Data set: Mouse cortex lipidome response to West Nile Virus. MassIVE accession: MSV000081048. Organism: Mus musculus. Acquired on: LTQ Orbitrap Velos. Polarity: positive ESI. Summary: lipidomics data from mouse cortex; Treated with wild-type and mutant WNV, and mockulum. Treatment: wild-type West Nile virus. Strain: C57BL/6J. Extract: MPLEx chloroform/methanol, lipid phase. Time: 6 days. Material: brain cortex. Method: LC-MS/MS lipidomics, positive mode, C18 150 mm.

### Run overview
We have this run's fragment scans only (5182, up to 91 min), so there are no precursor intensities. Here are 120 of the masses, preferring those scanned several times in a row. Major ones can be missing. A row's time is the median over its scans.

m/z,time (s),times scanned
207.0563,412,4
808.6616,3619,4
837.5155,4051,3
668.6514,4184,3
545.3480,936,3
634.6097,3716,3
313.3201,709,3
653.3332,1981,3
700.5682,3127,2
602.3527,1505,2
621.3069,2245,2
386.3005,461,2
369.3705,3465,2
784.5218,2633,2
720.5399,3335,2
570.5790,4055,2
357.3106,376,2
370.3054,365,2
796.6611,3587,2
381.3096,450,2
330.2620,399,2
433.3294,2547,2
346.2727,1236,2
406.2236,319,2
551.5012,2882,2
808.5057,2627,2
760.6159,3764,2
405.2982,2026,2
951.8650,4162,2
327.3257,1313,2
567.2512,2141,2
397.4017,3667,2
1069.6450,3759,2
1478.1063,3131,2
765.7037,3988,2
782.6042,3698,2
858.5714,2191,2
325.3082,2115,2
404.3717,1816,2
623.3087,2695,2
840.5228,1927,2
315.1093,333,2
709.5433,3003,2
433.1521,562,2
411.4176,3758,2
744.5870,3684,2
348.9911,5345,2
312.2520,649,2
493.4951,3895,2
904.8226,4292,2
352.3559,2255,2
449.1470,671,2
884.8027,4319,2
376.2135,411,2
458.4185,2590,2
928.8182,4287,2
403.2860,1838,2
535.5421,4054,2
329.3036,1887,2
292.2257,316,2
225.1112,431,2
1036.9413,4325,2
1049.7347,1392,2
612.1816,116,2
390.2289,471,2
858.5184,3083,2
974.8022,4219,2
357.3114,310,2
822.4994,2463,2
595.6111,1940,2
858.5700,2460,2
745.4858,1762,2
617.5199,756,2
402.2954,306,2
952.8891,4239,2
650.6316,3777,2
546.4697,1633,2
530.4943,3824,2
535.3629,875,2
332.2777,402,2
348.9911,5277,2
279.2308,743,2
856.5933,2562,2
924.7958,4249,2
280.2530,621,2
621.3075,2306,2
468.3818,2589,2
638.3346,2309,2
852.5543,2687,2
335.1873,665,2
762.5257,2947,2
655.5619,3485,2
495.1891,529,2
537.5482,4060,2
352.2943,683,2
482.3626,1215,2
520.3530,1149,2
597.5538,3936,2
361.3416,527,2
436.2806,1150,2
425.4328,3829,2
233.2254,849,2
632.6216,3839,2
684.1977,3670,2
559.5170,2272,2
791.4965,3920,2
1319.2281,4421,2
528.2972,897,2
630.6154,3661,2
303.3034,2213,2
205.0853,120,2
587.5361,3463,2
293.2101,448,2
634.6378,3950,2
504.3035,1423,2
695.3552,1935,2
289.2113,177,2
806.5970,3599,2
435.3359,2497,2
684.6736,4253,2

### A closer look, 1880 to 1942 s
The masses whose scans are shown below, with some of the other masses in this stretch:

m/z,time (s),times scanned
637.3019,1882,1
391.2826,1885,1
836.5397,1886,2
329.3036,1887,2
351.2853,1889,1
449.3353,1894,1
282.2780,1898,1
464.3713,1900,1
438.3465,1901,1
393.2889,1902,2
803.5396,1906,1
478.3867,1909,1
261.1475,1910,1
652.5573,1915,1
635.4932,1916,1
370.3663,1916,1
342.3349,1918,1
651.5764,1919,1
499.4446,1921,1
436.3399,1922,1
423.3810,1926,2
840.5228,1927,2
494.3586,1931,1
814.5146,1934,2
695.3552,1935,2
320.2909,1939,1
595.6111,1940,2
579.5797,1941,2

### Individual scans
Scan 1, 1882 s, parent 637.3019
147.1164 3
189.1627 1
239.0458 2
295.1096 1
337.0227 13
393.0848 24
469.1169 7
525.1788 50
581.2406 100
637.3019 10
Neutral losses: C4H8 to 581.2406. Candidate ion formulas, none certain: C27H50NaO15+ 0.64. If right, neutral C27H50O15, [M+Na]+. If C27H50NaO15+: fragment formulas: 581.2406 C23H42NaO15+, 525.1788 C19H34NaO15+, 469.1169 C15H26NaO15+, 393.0848 C11H21O15+.

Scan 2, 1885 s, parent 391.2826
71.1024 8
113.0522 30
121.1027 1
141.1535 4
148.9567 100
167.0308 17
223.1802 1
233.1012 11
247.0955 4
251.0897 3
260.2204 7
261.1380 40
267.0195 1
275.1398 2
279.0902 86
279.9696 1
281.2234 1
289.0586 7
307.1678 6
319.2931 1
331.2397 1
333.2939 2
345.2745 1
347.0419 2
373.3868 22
Ion formula probably C24H39O4+. A better scan would help confirm this. Some main peaks are unassigned, so the spectrum may be mixed.

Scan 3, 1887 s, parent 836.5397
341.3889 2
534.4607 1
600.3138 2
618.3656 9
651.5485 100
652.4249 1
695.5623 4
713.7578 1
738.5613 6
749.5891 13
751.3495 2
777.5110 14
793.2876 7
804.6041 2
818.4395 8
Ion C46H79NO10P+, likely [M+H]+ of C46H78NO10P; structure open. Confidence 0.93. Likely class: Glycerophospholipids. A better scan would help confirm this.
Peaks: m/z 695.5623 C45H75O5+ (CH4NO5P lost)

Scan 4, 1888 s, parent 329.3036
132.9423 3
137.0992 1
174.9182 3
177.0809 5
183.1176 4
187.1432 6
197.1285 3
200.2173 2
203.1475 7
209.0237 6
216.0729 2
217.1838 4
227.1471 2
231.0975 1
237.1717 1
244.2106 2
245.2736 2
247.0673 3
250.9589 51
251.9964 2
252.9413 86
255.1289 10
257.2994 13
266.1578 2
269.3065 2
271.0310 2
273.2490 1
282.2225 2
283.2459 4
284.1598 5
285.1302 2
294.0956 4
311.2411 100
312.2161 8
Ion formula probably C20H41O3+. Some main peaks are unassigned, so the spectrum may be mixed.

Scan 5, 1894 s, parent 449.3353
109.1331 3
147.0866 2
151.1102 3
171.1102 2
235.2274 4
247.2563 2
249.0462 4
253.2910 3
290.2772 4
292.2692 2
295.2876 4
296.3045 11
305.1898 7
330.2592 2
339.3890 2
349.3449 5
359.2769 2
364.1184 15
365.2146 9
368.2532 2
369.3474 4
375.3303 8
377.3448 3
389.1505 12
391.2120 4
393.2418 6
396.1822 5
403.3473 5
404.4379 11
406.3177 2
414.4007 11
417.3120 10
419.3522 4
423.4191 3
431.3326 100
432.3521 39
Ion formula probably C26H45N2O4+.

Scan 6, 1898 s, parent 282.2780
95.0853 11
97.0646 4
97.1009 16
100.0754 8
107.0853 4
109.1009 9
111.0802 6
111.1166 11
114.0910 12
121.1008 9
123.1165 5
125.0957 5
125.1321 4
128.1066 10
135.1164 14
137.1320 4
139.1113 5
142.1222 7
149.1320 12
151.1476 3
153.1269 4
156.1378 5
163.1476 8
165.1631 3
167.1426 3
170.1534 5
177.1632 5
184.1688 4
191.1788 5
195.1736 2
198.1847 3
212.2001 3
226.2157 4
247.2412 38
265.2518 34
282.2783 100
A weak lead: FA 18:1 amide, C18H35NO, [M+H]+. Confidence 0.53.
Peaks: m/z 95.0853 C7H11+ (C11H25NO lost); m/z 97.0646 C6H9O+ (C12H27N lost); m/z 97.1009 C7H13+ (C11H23NO lost); m/z 100.0754 C5H10NO+ (C13H26 lost); m/z 107.0853 C8H11+; m/z 109.1009 C8H13+ (C10H23NO lost); m/z 111.0802 C7H11O+ (C11H25N lost); m/z 111.1166 C8H15+ (C10H21NO lost); m/z 114.0910 C6H12NO+ (C12H24 lost); m/z 121.1008 C9H13+; m/z 123.1165 C9H15+ (C9H21NO lost); m/z 125.0957 C8H13O+ (C10H23N lost); m/z 125.1321 C9H17+ (C9H19NO lost); m/z 128.1066 C7H14NO+ (C11H22 lost); m/z 135.1164 C10H15+; m/z 137.1320 C10H17+ (C8H19NO lost); m/z 139.1113 C9H15O+ (C9H21N lost); m/z 142.1222 C8H16NO+ (C10H20 lost); m/z 149.1320 C11H17+; m/z 151.1476 C11H19+ (C7H17NO lost); m/z 153.1269 C10H17O+ (C8H19N lost); m/z 156.1378 C9H18NO+ (C9H18 lost); m/z 165.1631 C12H21+ (C6H15NO lost); m/z 167.1426 C11H19O+ (C7H17N lost); m/z 170.1534 C10H20NO+ (C8H16 lost); m/z 184.1688 C11H22NO+ (C7H14 lost); m/z 195.1736 C13H23O+ (C5H13N lost); m/z 198.1847 C12H24NO+ (C6H12 lost); m/z 212.2001 C13H26NO+ (C5H10 lost); m/z 226.2157 C14H28NO+ (C4H8 lost); m/z 247.2412 C18H31+ (H2O + NH3 lost); m/z 265.2518 C18H33O+ (NH3 lost); m/z 282.2783 precursor

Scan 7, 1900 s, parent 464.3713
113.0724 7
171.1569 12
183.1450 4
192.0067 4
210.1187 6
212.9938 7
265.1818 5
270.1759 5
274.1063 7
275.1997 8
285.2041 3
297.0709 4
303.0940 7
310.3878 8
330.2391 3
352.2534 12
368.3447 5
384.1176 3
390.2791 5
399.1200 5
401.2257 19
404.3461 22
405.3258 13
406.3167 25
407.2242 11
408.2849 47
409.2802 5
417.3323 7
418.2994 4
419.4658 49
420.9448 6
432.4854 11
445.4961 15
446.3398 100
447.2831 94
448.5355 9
Ion formula probably C28H50NO4+.

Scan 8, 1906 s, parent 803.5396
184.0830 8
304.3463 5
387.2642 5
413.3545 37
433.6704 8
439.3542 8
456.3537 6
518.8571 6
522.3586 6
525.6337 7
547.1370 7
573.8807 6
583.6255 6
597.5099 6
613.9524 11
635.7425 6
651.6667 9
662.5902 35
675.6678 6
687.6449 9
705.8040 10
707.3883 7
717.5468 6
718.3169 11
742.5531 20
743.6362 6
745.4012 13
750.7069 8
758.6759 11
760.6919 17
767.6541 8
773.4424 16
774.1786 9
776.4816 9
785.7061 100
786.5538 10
Ion formula probably C48H76NaO8+. A better scan would help confirm this.

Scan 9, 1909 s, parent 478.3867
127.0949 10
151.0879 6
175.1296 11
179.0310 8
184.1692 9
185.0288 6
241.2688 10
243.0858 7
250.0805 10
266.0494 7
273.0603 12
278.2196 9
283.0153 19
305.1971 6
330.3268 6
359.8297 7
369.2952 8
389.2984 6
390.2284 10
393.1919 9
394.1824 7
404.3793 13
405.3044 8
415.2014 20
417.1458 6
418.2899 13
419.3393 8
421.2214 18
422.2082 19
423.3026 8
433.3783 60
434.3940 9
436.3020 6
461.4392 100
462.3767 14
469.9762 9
Ion formula probably C29H52NO4+. A better scan would help confirm this.

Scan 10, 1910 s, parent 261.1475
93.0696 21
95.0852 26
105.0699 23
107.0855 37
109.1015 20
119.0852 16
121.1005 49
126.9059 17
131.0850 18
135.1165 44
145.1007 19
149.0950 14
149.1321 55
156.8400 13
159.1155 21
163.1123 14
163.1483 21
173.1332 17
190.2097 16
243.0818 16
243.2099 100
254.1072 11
Ion formula probably C16H21O3+. Confidence 0.77.
Peaks: m/z 93.0696 C7H9+ (C9H12O3 lost); m/z 95.0852 C7H11+ (C9H10O3 lost); m/z 105.0699 C8H9+ (C8H12O3 lost); m/z 107.0855 C8H11+ (C8H10O3 lost); m/z 109.1015 C8H13+ (C8H8O3 lost); m/z 119.0852 C9H11+ (C7H10O3 lost); m/z 121.1005 C9H13+ (C7H8O3 lost); m/z 131.0850 C10H11+ (C6H10O3 lost); m/z 135.1165 C10H15+ (C6H6O3 lost); m/z 145.1007 C11H13+ (C5H8O3 lost); m/z 149.0950 C10H13O+ (C6H8O2 lost); m/z 149.1321 C11H17+ (C5H4O3 lost); m/z 159.1155 C12H15+ (C4H6O3 lost); m/z 163.1123 C11H15O+ (C5H6O2 lost); m/z 163.1483 C12H19+ (C4H2O3 lost)

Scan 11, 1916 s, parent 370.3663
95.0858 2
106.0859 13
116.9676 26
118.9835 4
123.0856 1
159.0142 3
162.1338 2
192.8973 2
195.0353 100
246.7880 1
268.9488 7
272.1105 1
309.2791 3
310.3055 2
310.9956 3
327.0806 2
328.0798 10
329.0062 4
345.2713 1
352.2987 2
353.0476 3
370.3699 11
Ion formula probably C23H48NO2+. A better scan would help confirm this. Some main peaks are unassigned, so the spectrum may be mixed.

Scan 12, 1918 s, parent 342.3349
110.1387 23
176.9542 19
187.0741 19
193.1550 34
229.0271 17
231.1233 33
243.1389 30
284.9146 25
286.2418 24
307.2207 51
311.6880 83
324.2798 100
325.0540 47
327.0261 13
Ion formula probably C21H44NO2+. Some main peaks are unassigned, so the spectrum may be mixed.

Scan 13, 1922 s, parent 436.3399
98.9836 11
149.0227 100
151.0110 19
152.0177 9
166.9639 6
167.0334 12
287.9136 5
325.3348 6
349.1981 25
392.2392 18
Ion C26H46NO4+, likely [M+NH4]+ of C26H42O4; structure open. Confidence 0.78. Likely class: Benzene and substituted derivatives. A better scan would help confirm this.
Possible structures for C26H42O4 [M+NH4]+ (probability): 0.07 Dinonyl phthalate, CCCCCCCCCOC(=O)c1ccccc1C(=O)OCCCCCCCCC; 0.03 dinonan-2-yl benzene-1,3-dicarboxylate, CCCCCCCC(C)OC(=O)c1cccc(C(=O)OC(C)CCCCCCC)c1; 0.90 not listed
Peaks: m/z 149.0227 C8H5O3+; m/z 167.0334 C8H7O4+

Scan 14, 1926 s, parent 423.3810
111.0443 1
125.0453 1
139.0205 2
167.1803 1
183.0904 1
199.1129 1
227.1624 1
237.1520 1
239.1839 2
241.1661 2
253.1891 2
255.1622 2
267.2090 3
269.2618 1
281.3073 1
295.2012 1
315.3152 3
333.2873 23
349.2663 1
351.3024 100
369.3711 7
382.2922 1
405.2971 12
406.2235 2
Ion formula probably C27H51O3+. A better scan would help confirm this. Some main peaks are unassigned, so the spectrum may be mixed.

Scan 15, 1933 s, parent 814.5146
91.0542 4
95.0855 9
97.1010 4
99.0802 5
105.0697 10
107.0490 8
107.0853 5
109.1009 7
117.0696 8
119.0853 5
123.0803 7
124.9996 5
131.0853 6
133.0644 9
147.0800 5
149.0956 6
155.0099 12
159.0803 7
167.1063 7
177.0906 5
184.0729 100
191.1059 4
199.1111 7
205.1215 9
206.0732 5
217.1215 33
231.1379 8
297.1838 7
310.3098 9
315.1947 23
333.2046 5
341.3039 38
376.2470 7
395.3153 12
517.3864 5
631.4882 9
Fragments with one fitting formula: 149.0956 C10H13O+, 131.0853 C10H11+, 123.0803 C8H11O+, 119.0853 C9H11+, 117.0696 C9H9+, 109.1009 C8H13+, 107.0490 C7H7O+, 105.0697 C8H9+, 99.0802 C6H11O+, 95.0855 C7H11+.

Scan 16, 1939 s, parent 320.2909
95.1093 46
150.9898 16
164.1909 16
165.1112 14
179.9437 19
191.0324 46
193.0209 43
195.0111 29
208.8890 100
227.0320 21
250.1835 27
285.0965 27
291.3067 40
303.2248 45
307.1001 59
Ion formula probably C19H39NNaO+. A better scan would help confirm this.

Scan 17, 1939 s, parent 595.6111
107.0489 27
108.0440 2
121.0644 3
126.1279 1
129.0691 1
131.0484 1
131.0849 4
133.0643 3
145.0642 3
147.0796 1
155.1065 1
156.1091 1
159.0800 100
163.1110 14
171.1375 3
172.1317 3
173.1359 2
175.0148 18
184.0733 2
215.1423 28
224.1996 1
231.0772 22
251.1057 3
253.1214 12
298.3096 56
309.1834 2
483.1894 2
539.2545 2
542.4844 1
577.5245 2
Ion formula probably C38H79N2O2+.

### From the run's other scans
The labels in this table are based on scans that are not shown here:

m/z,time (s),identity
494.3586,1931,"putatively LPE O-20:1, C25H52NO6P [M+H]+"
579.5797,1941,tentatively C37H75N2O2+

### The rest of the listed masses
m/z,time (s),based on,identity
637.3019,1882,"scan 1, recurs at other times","unknown (perhaps background, or a peak's tail)"
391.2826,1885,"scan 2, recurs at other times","tentatively C24H39O4+ (the spectrum may be mixed) (perhaps background, or a peak's tail)"
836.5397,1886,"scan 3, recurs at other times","probably C46H78NO10P [M+H]+ (perhaps background, or a peak's tail)"
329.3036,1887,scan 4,tentatively C20H41O3+ (the spectrum may be mixed)
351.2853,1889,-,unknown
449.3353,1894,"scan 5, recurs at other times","tentatively C26H45N2O4+ (perhaps background, or a peak's tail)"
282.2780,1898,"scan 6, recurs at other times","tentatively FA 18:1 amide, C18H35NO [M+H]+, usually a lab contaminant (perhaps background, or a peak's tail)"
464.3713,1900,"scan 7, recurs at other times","tentatively C28H50NO4+ (perhaps background, or a peak's tail)"
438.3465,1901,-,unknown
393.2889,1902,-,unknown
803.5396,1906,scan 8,tentatively C48H76NaO8+
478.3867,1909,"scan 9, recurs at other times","tentatively C29H52NO4+ (perhaps background, or a peak's tail)"
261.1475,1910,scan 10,tentatively C16H21O3+
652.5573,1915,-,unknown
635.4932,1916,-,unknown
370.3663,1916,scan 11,tentatively C23H48NO2+ (the spectrum may be mixed)
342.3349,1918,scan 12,tentatively C21H44NO2+ (the spectrum may be mixed)
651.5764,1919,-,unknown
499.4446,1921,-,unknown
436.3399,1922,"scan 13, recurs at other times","probably C26H42O4 [M+NH4]+ (perhaps background, or a peak's tail)"
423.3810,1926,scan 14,tentatively C27H51O3+ (the spectrum may be mixed)
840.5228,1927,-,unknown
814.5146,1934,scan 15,unknown
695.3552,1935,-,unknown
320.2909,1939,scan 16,tentatively C19H39NNaO+
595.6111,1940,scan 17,tentatively C38H79N2O2+